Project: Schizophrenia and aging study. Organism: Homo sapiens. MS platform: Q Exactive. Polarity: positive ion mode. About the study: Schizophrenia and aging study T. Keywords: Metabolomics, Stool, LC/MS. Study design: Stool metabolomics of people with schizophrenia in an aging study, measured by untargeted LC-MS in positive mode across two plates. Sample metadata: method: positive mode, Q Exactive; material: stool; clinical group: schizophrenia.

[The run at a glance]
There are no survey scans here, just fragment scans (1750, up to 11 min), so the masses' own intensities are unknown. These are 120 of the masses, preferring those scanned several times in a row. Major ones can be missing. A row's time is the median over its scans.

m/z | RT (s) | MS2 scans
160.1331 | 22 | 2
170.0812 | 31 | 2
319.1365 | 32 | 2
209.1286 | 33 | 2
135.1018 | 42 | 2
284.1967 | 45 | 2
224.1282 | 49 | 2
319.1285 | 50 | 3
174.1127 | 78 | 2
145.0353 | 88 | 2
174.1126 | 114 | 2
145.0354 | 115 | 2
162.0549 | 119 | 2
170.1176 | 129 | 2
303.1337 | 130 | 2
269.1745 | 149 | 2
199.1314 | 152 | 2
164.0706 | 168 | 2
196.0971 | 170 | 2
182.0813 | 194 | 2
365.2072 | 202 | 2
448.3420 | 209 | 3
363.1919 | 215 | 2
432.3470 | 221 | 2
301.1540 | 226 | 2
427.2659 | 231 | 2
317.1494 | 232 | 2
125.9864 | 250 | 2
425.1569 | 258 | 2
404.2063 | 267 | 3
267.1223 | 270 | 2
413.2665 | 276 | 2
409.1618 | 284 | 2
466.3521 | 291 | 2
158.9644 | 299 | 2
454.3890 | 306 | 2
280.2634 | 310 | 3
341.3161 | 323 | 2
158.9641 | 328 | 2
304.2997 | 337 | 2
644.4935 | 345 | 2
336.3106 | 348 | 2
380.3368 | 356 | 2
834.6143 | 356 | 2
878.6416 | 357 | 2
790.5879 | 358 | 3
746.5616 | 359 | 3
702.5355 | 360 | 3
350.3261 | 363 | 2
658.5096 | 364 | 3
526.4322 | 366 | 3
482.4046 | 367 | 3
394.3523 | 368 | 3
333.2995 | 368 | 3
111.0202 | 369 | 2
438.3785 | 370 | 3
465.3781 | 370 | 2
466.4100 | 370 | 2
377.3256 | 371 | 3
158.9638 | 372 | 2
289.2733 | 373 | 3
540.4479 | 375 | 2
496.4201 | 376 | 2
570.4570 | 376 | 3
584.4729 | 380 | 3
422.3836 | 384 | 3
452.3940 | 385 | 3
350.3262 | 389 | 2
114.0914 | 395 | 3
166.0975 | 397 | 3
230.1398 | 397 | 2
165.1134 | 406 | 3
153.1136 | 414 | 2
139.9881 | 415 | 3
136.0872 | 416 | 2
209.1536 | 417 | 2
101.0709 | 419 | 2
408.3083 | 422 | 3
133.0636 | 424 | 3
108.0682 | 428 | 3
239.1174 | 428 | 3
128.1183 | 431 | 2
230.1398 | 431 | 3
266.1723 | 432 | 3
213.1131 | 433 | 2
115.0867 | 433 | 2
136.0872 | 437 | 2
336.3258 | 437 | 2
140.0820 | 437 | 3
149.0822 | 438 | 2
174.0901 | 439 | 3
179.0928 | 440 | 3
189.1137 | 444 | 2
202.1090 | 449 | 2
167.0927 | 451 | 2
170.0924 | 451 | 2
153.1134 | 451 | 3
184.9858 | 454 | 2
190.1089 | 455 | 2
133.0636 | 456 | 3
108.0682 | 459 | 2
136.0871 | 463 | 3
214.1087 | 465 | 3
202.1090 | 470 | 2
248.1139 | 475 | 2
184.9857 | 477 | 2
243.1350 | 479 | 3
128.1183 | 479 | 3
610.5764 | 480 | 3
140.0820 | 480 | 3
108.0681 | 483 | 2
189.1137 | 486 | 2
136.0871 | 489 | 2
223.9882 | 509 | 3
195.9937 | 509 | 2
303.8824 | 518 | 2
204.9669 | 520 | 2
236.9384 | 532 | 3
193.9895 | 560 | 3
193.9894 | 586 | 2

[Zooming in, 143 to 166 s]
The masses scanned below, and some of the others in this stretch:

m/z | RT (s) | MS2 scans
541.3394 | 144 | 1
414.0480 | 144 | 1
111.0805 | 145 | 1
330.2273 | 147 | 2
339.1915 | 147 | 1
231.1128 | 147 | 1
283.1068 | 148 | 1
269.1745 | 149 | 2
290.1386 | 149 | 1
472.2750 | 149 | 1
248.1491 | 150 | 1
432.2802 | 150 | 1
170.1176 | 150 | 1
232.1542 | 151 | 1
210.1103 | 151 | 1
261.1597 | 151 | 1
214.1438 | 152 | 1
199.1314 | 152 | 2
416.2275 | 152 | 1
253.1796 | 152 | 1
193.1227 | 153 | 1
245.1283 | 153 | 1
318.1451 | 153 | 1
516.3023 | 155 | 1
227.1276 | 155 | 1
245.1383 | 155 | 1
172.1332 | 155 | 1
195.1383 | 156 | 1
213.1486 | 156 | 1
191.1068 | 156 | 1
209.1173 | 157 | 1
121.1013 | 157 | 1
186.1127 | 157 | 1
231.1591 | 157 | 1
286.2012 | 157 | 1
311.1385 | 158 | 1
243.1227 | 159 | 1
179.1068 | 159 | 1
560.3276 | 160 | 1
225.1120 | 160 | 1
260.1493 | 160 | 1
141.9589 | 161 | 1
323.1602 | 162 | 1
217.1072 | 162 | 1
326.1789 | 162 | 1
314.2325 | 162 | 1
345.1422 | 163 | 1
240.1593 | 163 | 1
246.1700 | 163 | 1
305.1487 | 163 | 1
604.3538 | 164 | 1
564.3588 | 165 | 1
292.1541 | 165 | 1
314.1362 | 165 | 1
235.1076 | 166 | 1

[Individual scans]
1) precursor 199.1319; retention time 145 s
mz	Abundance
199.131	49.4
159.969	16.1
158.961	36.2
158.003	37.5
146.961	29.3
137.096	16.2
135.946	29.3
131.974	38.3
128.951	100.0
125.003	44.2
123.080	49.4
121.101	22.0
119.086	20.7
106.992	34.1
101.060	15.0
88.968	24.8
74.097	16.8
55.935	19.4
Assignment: Tentative composition C11H19O3+. Some main peaks are unassigned, so the spectrum may be mixed.

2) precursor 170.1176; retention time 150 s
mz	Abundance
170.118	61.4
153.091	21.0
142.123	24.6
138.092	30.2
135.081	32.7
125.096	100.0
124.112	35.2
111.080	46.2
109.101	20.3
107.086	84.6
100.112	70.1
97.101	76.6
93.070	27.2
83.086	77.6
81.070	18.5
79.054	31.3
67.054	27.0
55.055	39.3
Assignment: The ion is C9H16NO2+. Possibly formed in the source.
Peaks:
- 170.118 precursor
- 153.091 C9H13O2+ (NH3 lost)
- 142.123 C8H16NO+ (CO lost)
- 138.092 C8H12NO+ (CH4O lost)
- 135.081 C9H11O+ (H2O + NH3 lost)
- 125.096 C8H13O+ (CH3NO lost)
- 124.112 C8H14N+ (CH2O2 lost)
- 111.080 C7H11O+ (C2H5NO lost)
- 109.101 C8H13+ (CH3NO2 lost)
- 107.086 C8H11+ (CH5NO2 lost)
- 100.112 C6H14N+ (C3H2O2 lost)
- 97.101 C7H13+ (C2H3NO2 lost)
- 93.070 C7H9+ (C2H7NO2 lost)
- 83.086 C6H11+ (C3H5NO2 lost)
- 81.070 C6H9+ (C3H7NO2 lost)
- 79.054 C6H7+ (C3H9NO2 lost)
- 67.054 C5H7+ (C4H9NO2 lost)
- 55.055 C4H7+ (C5H9NO2 lost)

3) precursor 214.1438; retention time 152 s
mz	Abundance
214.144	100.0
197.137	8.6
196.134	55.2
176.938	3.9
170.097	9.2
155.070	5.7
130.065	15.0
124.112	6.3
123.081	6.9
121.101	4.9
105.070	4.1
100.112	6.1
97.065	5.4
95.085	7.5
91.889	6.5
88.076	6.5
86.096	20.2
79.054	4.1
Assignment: The ion is C11H20NO3+.
Peaks:
- 214.144 precursor
- 196.134 C11H18NO2+ (H2O lost)
- 155.070 C8H11O3+ (C3H9N lost)
- 130.065 C9H8N+
- 124.112 C8H14N+ (C3H6O3 lost)
- 123.081 C8H11O+ (C3H9NO2 lost)
- 121.101 C9H13+ (C2H7NO3 lost)
- 105.070 C8H9+
- 100.112 C6H14N+ (C5H6O3 lost)
- 97.065 C6H9O+ (C5H11NO2 lost)
- 95.085 C7H11+ (C4H9NO3 lost)
- 88.076 C4H10NO+ (C7H10O2 lost)
- 86.096 C5H12N+ (C6H8O3 lost)
- 79.054 C6H7+ (C5H13NO3 lost)

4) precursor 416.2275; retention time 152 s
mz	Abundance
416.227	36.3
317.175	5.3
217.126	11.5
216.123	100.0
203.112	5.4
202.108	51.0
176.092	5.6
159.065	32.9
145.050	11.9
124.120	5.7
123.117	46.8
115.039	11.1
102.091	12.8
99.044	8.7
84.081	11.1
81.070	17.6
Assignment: Ion C20H34NO8+, likely [M+H]+ of C20H33NO8; structure open.
Peaks:
- 416.227 precursor
- 317.175 C19H25O4+
- 216.123 C10H18NO4+
- 202.108 C9H16NO4+
- 176.092 C7H14NO4+
- 159.065 C7H11O4+
- 145.050 C6H9O4+
- 123.117 C9H15+
- 115.039 C5H7O3+
- 102.091 C5H12NO+
- 99.044 C5H7O2+
- 84.081 C5H10N+
- 81.070 C6H9+

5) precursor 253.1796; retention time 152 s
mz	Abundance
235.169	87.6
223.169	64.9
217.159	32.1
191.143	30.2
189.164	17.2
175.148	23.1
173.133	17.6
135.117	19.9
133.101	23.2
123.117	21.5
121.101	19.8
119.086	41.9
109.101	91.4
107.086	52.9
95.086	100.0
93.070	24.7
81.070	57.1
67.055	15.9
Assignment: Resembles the [M+H-H2O]+ spectrum of 5-hydroxyculmorin (CC1(C)C(O)CCC2(C)C3C(O)CC2(C)C(O)C31, m/z 237.1849); the precursor differs by +O. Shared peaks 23, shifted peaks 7. Ion formula C15H25O3+. The link is tentative.
Peaks:
- 235.169 C15H23O2+ (H2O lost)
- 217.159 C15H21O+ (2 H2O lost)
- 191.143 C13H19O+ (C2H6O2 lost)
- 175.148 C13H19+ (C2H6O3 lost)
- 173.133 C13H17+
- 135.117 C10H15+ (C5H10O3 lost)
- 133.101 C10H13+ (C5H12O3 lost)
- 123.117 C9H15+ (C6H10O3 lost)
- 121.101 C9H13+ (C6H12O3 lost)
- 119.086 C9H11+ (C6H14O3 lost)
- 109.101 C8H13+ (C7H12O3 lost)
- 107.086 C8H11+ (C7H14O3 lost)
- 95.086 C7H11+ (C8H14O3 lost)
- 93.070 C7H9+ (C8H16O3 lost)
- 81.070 C6H9+ (C9H16O3 lost)
- 67.055 C5H7+ (C10H18O3 lost)

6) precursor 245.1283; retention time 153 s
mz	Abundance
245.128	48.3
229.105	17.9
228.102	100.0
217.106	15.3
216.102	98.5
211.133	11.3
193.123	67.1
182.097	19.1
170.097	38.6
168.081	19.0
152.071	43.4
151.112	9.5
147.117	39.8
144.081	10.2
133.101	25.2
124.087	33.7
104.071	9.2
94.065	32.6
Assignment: The ion is C14H17N2O2+.
Peaks:
- 245.128 precursor
- 228.102 C14H14NO2+ (NH3 lost)
- 216.102 C13H14NO2+ (CH3N lost)
- 182.097 C13H12N+ (CH5NO2 lost)
- 170.097 C12H12N+ (C2H5NO2 lost)
- 168.081 C12H10N+ (C2H7NO2 lost)
- 152.071 C8H10NO2+ (C6H7N lost)
- 151.112 C10H15O+ (C4H2N2O lost)
- 147.117 C11H15+ (C3H2N2O2 lost)
- 144.081 C10H10N+ (C4H7NO2 lost)
- 133.101 C10H13+ (C4H4N2O2 lost)
- 104.071 C4H10NO2+ (C10H7N lost)
- 94.065 C6H8N+ (C8H9NO2 lost)

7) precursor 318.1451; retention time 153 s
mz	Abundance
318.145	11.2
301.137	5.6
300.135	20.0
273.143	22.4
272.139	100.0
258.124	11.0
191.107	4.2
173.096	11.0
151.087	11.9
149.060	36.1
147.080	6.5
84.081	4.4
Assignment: The ion is C16H20N3O4+.
Peaks:
- 318.145 precursor
- 300.135 C16H18N3O3+ (H2O lost)
- 272.139 C15H18N3O2+ (CH2O2 lost)
- 258.124 C14H16N3O2+ (C2H4O2 lost)
- 191.107 C12H15O2+ (C4H5N3O2 lost)
- 173.096 C12H13O+ (C4H7N3O3 lost)
- 151.087 C8H11N2O+ (C8H9NO3 lost)
- 149.060 C9H9O2+ (C7H11N3O2 lost)
- 147.080 C10H11O+ (C6H9N3O3 lost)
- 84.081 C5H10N+

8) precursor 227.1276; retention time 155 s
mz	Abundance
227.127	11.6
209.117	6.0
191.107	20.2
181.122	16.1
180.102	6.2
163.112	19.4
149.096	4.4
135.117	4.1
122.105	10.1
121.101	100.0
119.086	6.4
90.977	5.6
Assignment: Ion C12H19O4+, likely [M+H]+ of C12H18O4; structure open.
Peaks:
- 227.127 precursor
- 209.117 C12H17O3+ (H2O lost)
- 191.107 C12H15O2+ (2 H2O lost)
- 181.122 C11H17O2+ (CH2O2 lost)
- 163.112 C11H15O+ (CH2O2 + H2O lost)
- 149.096 C10H13O+ (C2H6O3 lost)
- 135.117 C10H15+ (C2H4O4 lost)
- 121.101 C9H13+ (C3H6O4 lost)
- 119.086 C9H11+ (C3H8O4 lost)
Possible structures for C12H18O4 [M+H]+ (probability):
- 0.12 O=C(O)CC1CCC2C(CC(=O)O)CCC12
- 0.06 2-[3-(carboxymethyl)-2-bicyclo[2.2.2]octanyl]acetic acid, O=C(O)CC1C2CCC(CC2)C1CC(=O)O
- 0.82 something else

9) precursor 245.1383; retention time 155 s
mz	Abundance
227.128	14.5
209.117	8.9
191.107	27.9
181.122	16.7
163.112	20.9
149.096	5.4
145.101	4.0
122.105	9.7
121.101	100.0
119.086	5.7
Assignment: Ion C12H21O5+, likely [M+H]+ of C12H20O5; structure open.
Peaks:
- 227.128 C12H19O4+ (H2O lost)
- 209.117 C12H17O3+ (2 H2O lost)
- 191.107 C12H15O2+ (3 H2O lost)
- 181.122 C11H17O2+ (CH2O2 + H2O lost)
- 163.112 C11H15O+
- 149.096 C10H13O+
- 145.101 C11H13+
- 121.101 C9H13+ (C3H8O5 lost)
- 119.086 C9H11+

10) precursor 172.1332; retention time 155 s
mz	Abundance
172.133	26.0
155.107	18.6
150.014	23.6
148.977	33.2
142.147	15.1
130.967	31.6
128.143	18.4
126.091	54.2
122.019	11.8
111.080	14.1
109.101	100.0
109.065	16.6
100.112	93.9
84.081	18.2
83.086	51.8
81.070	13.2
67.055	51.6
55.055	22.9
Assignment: The ion is C9H18NO2+.
Peaks:
- 172.133 precursor
- 155.107 C9H15O2+ (NH3 lost)
- 111.080 C7H11O+ (C2H7NO lost)
- 109.101 C8H13+ (CH5NO2 lost)
- 109.065 C7H9O+
- 83.086 C6H11+ (C3H7NO2 lost)
- 81.070 C6H9+ (C3H9NO2 lost)
- 67.055 C5H7+ (C4H11NO2 lost)
- 55.055 C4H7+ (C5H11NO2 lost)

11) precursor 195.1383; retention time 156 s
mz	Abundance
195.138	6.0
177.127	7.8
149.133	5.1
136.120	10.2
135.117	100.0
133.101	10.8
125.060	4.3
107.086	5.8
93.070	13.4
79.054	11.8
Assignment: The ion is C12H19O2+.
Peaks:
- 195.138 precursor
- 177.127 C12H17O+ (H2O lost)
- 149.133 C11H17+ (CH2O2 lost)
- 135.117 C10H15+ (C2H4O2 lost)
- 133.101 C10H13+ (C2H6O2 lost)
- 125.060 C7H9O2+ (C5H10 lost)
- 107.086 C8H11+ (C4H8O2 lost)
- 93.070 C7H9+ (C5H10O2 lost)
- 79.054 C6H7+ (C6H12O2 lost)

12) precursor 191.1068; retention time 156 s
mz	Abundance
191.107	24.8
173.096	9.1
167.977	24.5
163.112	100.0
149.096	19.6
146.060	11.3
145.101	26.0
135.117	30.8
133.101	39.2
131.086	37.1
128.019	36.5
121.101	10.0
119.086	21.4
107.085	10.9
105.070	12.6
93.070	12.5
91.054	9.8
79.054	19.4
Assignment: Appears at about the same time as scan 8, and together they fit one molecule, C12H18O4, as [M+H]+ there and [M+H-2H2O]+ here. That would make the ion C12H15O2+.
Peaks:
- 191.107 precursor
- 173.096 C12H13O+ (H2O lost)
- 163.112 C11H15O+ (CO lost)
- 149.096 C10H13O+ (C2H2O lost)
- 145.101 C11H13+ (CH2O2 lost)
- 135.117 C10H15+ (C2O2 lost)
- 133.101 C10H13+ (C2H2O2 lost)
- 131.086 C10H11+ (C2H4O2 lost)
- 121.101 C9H13+ (C3H2O2 lost)
- 119.086 C9H11+ (C3H4O2 lost)
- 107.085 C8H11+ (C4H4O2 lost)
- 105.070 C8H9+ (C4H6O2 lost)
- 93.070 C7H9+ (C5H6O2 lost)
- 91.054 C7H7+ (C5H8O2 lost)
- 79.054 C6H7+ (C6H8O2 lost)

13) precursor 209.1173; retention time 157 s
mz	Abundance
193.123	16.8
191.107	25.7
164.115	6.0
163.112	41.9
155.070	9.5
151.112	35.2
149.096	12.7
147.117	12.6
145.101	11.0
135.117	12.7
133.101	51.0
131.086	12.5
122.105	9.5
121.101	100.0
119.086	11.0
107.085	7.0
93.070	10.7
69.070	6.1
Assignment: Comes out with scan 8, and together they fit one molecule, C12H18O4, as [M+H]+ there and [M+H-H2O]+ here. The ion is then C12H17O3+.
Peaks:
- 191.107 C12H15O2+ (H2O lost)
- 163.112 C11H15O+ (CH2O2 lost)
- 155.070 C8H11O3+ (C4H6 lost)
- 151.112 C10H15O+ (C2H2O2 lost)
- 149.096 C10H13O+ (C2H4O2 lost)
- 147.117 C11H15+ (CH2O3 lost)
- 145.101 C11H13+ (CH2O2 + H2O lost)
- 135.117 C10H15+ (C2H2O3 lost)
- 133.101 C10H13+ (C2H4O3 lost)
- 131.086 C10H11+ (C2H6O3 lost)
- 121.101 C9H13+ (C3H4O3 lost)
- 119.086 C9H11+ (C3H6O3 lost)
- 107.085 C8H11+ (C4H6O3 lost)
- 93.070 C7H9+ (C5H8O3 lost)
- 69.070 C5H9+ (C7H8O3 lost)

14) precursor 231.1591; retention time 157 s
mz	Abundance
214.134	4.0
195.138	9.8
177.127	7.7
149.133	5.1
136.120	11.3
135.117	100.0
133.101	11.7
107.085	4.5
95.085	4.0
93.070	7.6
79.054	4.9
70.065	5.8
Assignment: Ion C12H23O4+, likely [M+H]+ of C12H22O4; structure open.
Peaks:
- 195.138 C12H19O2+ (2 H2O lost)
- 177.127 C12H17O+ (3 H2O lost)
- 149.133 C11H17+
- 135.117 C10H15+
- 133.101 C10H13+
- 107.085 C8H11+
- 95.085 C7H11+ (C5H12O4 lost)
- 93.070 C7H9+
- 79.054 C6H7+

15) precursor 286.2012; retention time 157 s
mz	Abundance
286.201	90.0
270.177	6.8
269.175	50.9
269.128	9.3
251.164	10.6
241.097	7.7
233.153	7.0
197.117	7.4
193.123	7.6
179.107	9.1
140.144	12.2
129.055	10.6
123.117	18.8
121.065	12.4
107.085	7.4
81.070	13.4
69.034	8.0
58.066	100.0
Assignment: The ion is C15H28NO4+.
Peaks:
- 286.201 precursor
- 269.175 C15H25O4+ (NH3 lost)
- 251.164 C15H23O3+ (H2O + NH3 lost)
- 233.153 C15H21O2+ (2 H2O + NH3 lost)
- 197.117 C11H17O3+ (C4H11NO lost)
- 193.123 C12H17O2+
- 129.055 C6H9O3+ (C9H19NO lost)
- 123.117 C9H15+ (C6H13NO4 lost)
- 121.065 C8H9O+
- 107.085 C8H11+ (C7H17NO4 lost)
- 81.070 C6H9+
- 69.034 C4H5O+

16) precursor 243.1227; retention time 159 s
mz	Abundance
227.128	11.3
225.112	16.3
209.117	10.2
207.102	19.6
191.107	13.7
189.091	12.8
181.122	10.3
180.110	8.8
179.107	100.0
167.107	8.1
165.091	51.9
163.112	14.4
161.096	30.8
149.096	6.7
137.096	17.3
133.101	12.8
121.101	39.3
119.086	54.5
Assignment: The ion is C12H19O5+.
Peaks:
- 225.112 C12H17O4+ (H2O lost)
- 207.102 C12H15O3+ (2 H2O lost)
- 189.091 C12H13O2+ (3 H2O lost)
- 181.122 C11H17O2+ (CH2O3 lost)
- 179.107 C11H15O2+ (CH2O2 + H2O lost)
- 167.107 C10H15O2+ (C2H4O3 lost)
- 165.091 C10H13O2+ (C2H6O3 lost)
- 163.112 C11H15O+ (CH4O4 lost)
- 161.096 C11H13O+
- 149.096 C10H13O+ (C2H6O4 lost)
- 137.096 C9H13O+ (C3H6O4 lost)
- 133.101 C10H13+ (C2H6O5 lost)
- 121.101 C9H13+ (C3H6O5 lost)
- 119.086 C9H11+ (C3H8O5 lost)

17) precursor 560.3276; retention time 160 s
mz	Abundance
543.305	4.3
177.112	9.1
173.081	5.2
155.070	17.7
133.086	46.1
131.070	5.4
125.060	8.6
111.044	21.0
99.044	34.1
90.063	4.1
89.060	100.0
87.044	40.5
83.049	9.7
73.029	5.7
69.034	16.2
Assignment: Ion C24H50NO13+, likely [M+NH4]+ of C24H46O13; structure open.
Peaks:
- 177.112 C8H17O4+
- 173.081 C8H13O4+
- 155.070 C8H11O3+
- 133.086 C6H13O3+
- 131.070 C6H11O3+
- 125.060 C7H9O2+
- 111.044 C6H7O2+
- 99.044 C5H7O2+
- 89.060 C4H9O2+
- 87.044 C4H7O2+
- 83.049 C5H7O+
- 73.029 C3H5O2+
- 69.034 C4H5O+

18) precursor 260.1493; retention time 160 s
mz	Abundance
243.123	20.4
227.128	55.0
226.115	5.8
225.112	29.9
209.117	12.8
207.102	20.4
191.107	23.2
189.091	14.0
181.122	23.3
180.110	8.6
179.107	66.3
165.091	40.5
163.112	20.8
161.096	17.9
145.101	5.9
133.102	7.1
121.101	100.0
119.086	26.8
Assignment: The ion is C12H22NO5+.
Peaks:
- 243.123 C12H19O5+ (NH3 lost)
- 225.112 C12H17O4+ (H2O + NH3 lost)
- 207.102 C12H15O3+ (2 H2O + NH3 lost)
- 189.091 C12H13O2+
- 181.122 C11H17O2+ (CH5NO3 lost)
- 179.107 C11H15O2+
- 165.091 C10H13O2+
- 163.112 C11H15O+
- 161.096 C11H13O+
- 145.101 C11H13+
- 133.102 C10H13+
- 121.101 C9H13+ (C3H9NO5 lost)
- 119.086 C9H11+

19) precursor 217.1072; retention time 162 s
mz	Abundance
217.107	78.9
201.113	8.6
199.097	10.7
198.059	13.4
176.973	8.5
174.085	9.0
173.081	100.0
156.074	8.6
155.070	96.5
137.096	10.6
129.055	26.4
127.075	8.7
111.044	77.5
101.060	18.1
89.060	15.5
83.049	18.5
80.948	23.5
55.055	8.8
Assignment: The ion is C10H17O5+.
Peaks:
- 217.107 precursor
- 199.097 C10H15O4+ (H2O lost)
- 173.081 C8H13O4+ (C2H4O lost)
- 155.070 C8H11O3+ (C2H6O2 lost)
- 137.096 C9H13O+ (CH4O4 lost)
- 129.055 C6H9O3+ (C4H8O2 lost)
- 127.075 C7H11O2+ (C3H6O3 lost)
- 111.044 C6H7O2+ (C4H10O3 lost)
- 101.060 C5H9O2+ (C5H8O3 lost)
- 89.060 C4H9O2+ (C6H8O3 lost)
- 83.049 C5H7O+ (C5H10O4 lost)
- 55.055 C4H7+ (C6H10O5 lost)

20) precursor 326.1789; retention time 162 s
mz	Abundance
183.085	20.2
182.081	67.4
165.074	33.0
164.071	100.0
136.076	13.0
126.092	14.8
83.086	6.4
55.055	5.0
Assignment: By mass alone: 136.076 C8H10NO+, 126.092 C7H12NO+, 83.086 C6H11+, 55.055 C4H7+.

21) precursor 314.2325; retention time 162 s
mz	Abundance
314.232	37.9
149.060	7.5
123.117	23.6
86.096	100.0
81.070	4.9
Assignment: The ion is C17H32NO4+.
Peaks:
- 314.232 precursor
- 149.060 C9H9O2+
- 123.117 C9H15+ (C8H17NO4 lost)
- 86.096 C5H12N+
- 81.070 C6H9+

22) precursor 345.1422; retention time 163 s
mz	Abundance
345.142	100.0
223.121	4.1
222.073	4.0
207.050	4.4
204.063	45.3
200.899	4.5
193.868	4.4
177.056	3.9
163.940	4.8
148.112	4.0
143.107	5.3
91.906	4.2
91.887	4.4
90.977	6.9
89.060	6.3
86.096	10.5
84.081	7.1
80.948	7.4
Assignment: Ion C16H22N2NaO5+, likely [M+Na]+ of C16H22N2O5; structure open. Another ion of the same compound would help confirm this.
Peaks:
- 345.142 precursor
- 223.121 C13H16N2Na+ (C3H6O5 lost)
- 222.073 C9H13NNaO4+ (C7H9NO lost)
- 204.063 C9H11NNaO3+ (C7H11NO2 lost)
- 148.112 C10H14N+ (C6H8NNaO5 lost)
- 143.107 C8H15O2+
- 89.060 C4H9O2+
- 86.096 C5H12N+
- 84.081 C5H10N+

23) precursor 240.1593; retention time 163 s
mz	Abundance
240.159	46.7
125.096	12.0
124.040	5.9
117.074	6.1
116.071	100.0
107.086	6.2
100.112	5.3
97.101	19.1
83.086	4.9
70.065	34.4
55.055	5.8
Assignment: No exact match. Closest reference: 3-hydroxylauroyl proline, CCCCCCCCCC(O)CC(=O)N1CCCC1C(=O)O ([M+H-H2O]+ 296.2220), shifted by -56.0626 (-C4H8). 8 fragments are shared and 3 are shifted. Ion formula C13H22NO3+. The scaffold is a hypothesis.
Peaks:
- 240.159 precursor
- 125.096 C8H13O+ (C5H9NO2 lost)
- 116.071 C5H10NO2+ (C8H12O lost)
- 107.086 C8H11+ (C5H11NO3 lost)
- 97.101 C7H13+ (C6H9NO3 lost)
- 83.086 C6H11+ (C7H11NO3 lost)
- 70.065 C4H8N+ (C9H14O3 lost)
- 55.055 C4H7+ (C9H15NO3 lost)

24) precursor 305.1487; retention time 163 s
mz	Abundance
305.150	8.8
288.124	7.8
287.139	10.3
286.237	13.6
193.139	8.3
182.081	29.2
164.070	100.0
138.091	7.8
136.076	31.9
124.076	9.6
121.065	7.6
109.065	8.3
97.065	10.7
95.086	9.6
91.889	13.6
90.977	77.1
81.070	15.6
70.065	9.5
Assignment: Tentative composition C16H21N2O4+. This scan alone may not settle the call.
Peaks:
- 305.150 precursor
- 288.124 C16H18NO4+ (NH3 lost)
- 287.139 C16H19N2O3+ (H2O lost)
- 182.081 C9H12NO3+ (C7H9NO lost)
- 164.070 C9H10NO2+ (C7H11NO2 lost)
- 138.091 C8H12NO+ (C8H9NO3 lost)
- 136.076 C8H10NO+ (C8H11NO3 lost)
- 124.076 C7H10NO+ (C9H11NO3 lost)
- 121.065 C8H9O+ (C8H12N2O3 lost)
- 109.065 C7H9O+ (C9H12N2O3 lost)
- 97.065 C6H9O+
- 95.086 C7H11+
- 81.070 C6H9+
- 70.065 C4H8N+

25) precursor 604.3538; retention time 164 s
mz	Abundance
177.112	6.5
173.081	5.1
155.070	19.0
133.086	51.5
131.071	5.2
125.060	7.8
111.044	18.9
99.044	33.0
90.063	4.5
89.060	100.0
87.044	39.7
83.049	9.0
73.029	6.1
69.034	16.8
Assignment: Ion C26H54NO14+, likely [M+NH4]+ of C26H50O14; structure open.
Peaks:
- 177.112 C8H17O4+
- 173.081 C8H13O4+
- 155.070 C8H11O3+
- 133.086 C6H13O3+
- 131.071 C6H11O3+
- 125.060 C7H9O2+
- 111.044 C6H7O2+
- 99.044 C5H7O2+
- 89.060 C4H9O2+
- 87.044 C4H7O2+
- 83.049 C5H7O+
- 73.029 C3H5O2+
- 69.034 C4H5O+

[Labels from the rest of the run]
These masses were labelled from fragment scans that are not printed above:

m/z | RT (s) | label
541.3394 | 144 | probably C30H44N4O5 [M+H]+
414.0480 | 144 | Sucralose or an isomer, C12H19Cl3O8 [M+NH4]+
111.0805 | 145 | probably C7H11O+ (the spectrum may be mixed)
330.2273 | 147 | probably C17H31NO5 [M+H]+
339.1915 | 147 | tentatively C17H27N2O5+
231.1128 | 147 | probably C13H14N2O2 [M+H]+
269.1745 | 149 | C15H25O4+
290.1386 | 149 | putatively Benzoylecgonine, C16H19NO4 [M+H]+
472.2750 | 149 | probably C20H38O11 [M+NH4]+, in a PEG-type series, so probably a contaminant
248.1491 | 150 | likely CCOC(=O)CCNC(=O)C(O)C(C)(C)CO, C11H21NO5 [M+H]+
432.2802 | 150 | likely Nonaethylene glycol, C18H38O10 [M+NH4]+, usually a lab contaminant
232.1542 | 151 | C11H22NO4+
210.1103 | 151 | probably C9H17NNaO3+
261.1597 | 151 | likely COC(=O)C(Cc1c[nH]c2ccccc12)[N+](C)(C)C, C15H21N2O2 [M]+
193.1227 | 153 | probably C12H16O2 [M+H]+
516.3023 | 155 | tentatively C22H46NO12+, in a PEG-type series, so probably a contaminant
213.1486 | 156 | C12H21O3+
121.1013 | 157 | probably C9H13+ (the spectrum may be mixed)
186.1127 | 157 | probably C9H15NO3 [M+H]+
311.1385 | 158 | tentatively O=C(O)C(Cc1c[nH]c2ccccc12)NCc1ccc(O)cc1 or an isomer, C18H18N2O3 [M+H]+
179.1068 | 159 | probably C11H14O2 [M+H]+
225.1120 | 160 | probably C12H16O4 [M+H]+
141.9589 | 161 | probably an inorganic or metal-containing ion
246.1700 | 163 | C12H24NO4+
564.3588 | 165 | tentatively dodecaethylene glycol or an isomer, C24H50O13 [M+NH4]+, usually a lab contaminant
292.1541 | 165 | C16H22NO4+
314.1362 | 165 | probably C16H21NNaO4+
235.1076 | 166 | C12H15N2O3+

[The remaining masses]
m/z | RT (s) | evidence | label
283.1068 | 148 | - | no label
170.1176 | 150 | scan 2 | C9H16NO2+
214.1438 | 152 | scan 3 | C11H20NO3+
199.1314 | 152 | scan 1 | tentatively C11H19O3+ (the spectrum may be mixed)
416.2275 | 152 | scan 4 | probably C20H33NO8 [M+H]+
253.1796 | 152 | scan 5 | C15H25O3+
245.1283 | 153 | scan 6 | C14H17N2O2+
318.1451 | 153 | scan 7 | C16H20N3O4+
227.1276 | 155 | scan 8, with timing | probably [M+H-H2O]+ of the molecule that gives 245.1383 (C12H20O5)
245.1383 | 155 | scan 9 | probably C12H20O5 [M+H]+
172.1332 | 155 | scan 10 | C9H18NO2+
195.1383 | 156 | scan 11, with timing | probably [M+H-2H2O]+ of the molecule that gives 231.1591 (C12H22O4)
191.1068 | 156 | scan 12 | tentatively C12H15O2+
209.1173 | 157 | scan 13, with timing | probably [M+H-2H2O]+ of the molecule that gives 245.1383 (C12H20O5)
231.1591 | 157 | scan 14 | probably C12H22O4 [M+H]+
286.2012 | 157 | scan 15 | C15H28NO4+
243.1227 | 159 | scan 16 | C12H19O5+
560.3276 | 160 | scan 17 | probably C24H46O13 [M+NH4]+, in a PEG-type series, so probably a contaminant
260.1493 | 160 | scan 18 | C12H22NO5+
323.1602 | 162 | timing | probably [M+H]+ of the molecule that gives 345.1422 (C16H22N2O5)
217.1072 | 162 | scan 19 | C10H17O5+
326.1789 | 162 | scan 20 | no label
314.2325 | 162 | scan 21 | C17H32NO4+
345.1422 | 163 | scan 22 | probably C16H22N2O5 [M+Na]+
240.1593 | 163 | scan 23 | C13H22NO3+
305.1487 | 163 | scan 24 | tentatively C16H21N2O4+
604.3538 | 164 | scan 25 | probably C26H50O14 [M+NH4]+, in a PEG-type series, so probably a contaminant

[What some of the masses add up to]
- At 155 s, 3 masses probably come from one molecule, C12H20O5: 245.1383 [M+H]+, 227.1276 [M+H-H2O]+ and 209.1173 [M+H-2H2O]+.
- At 157 s, 2 masses probably come from one molecule, C12H22O4: 231.1591 [M+H]+ and 195.1383 [M+H-2H2O]+.
- At 163 s, 2 masses probably come from one molecule, C16H22N2O5: 345.1422 [M+Na]+ and 323.1602 [M+H]+.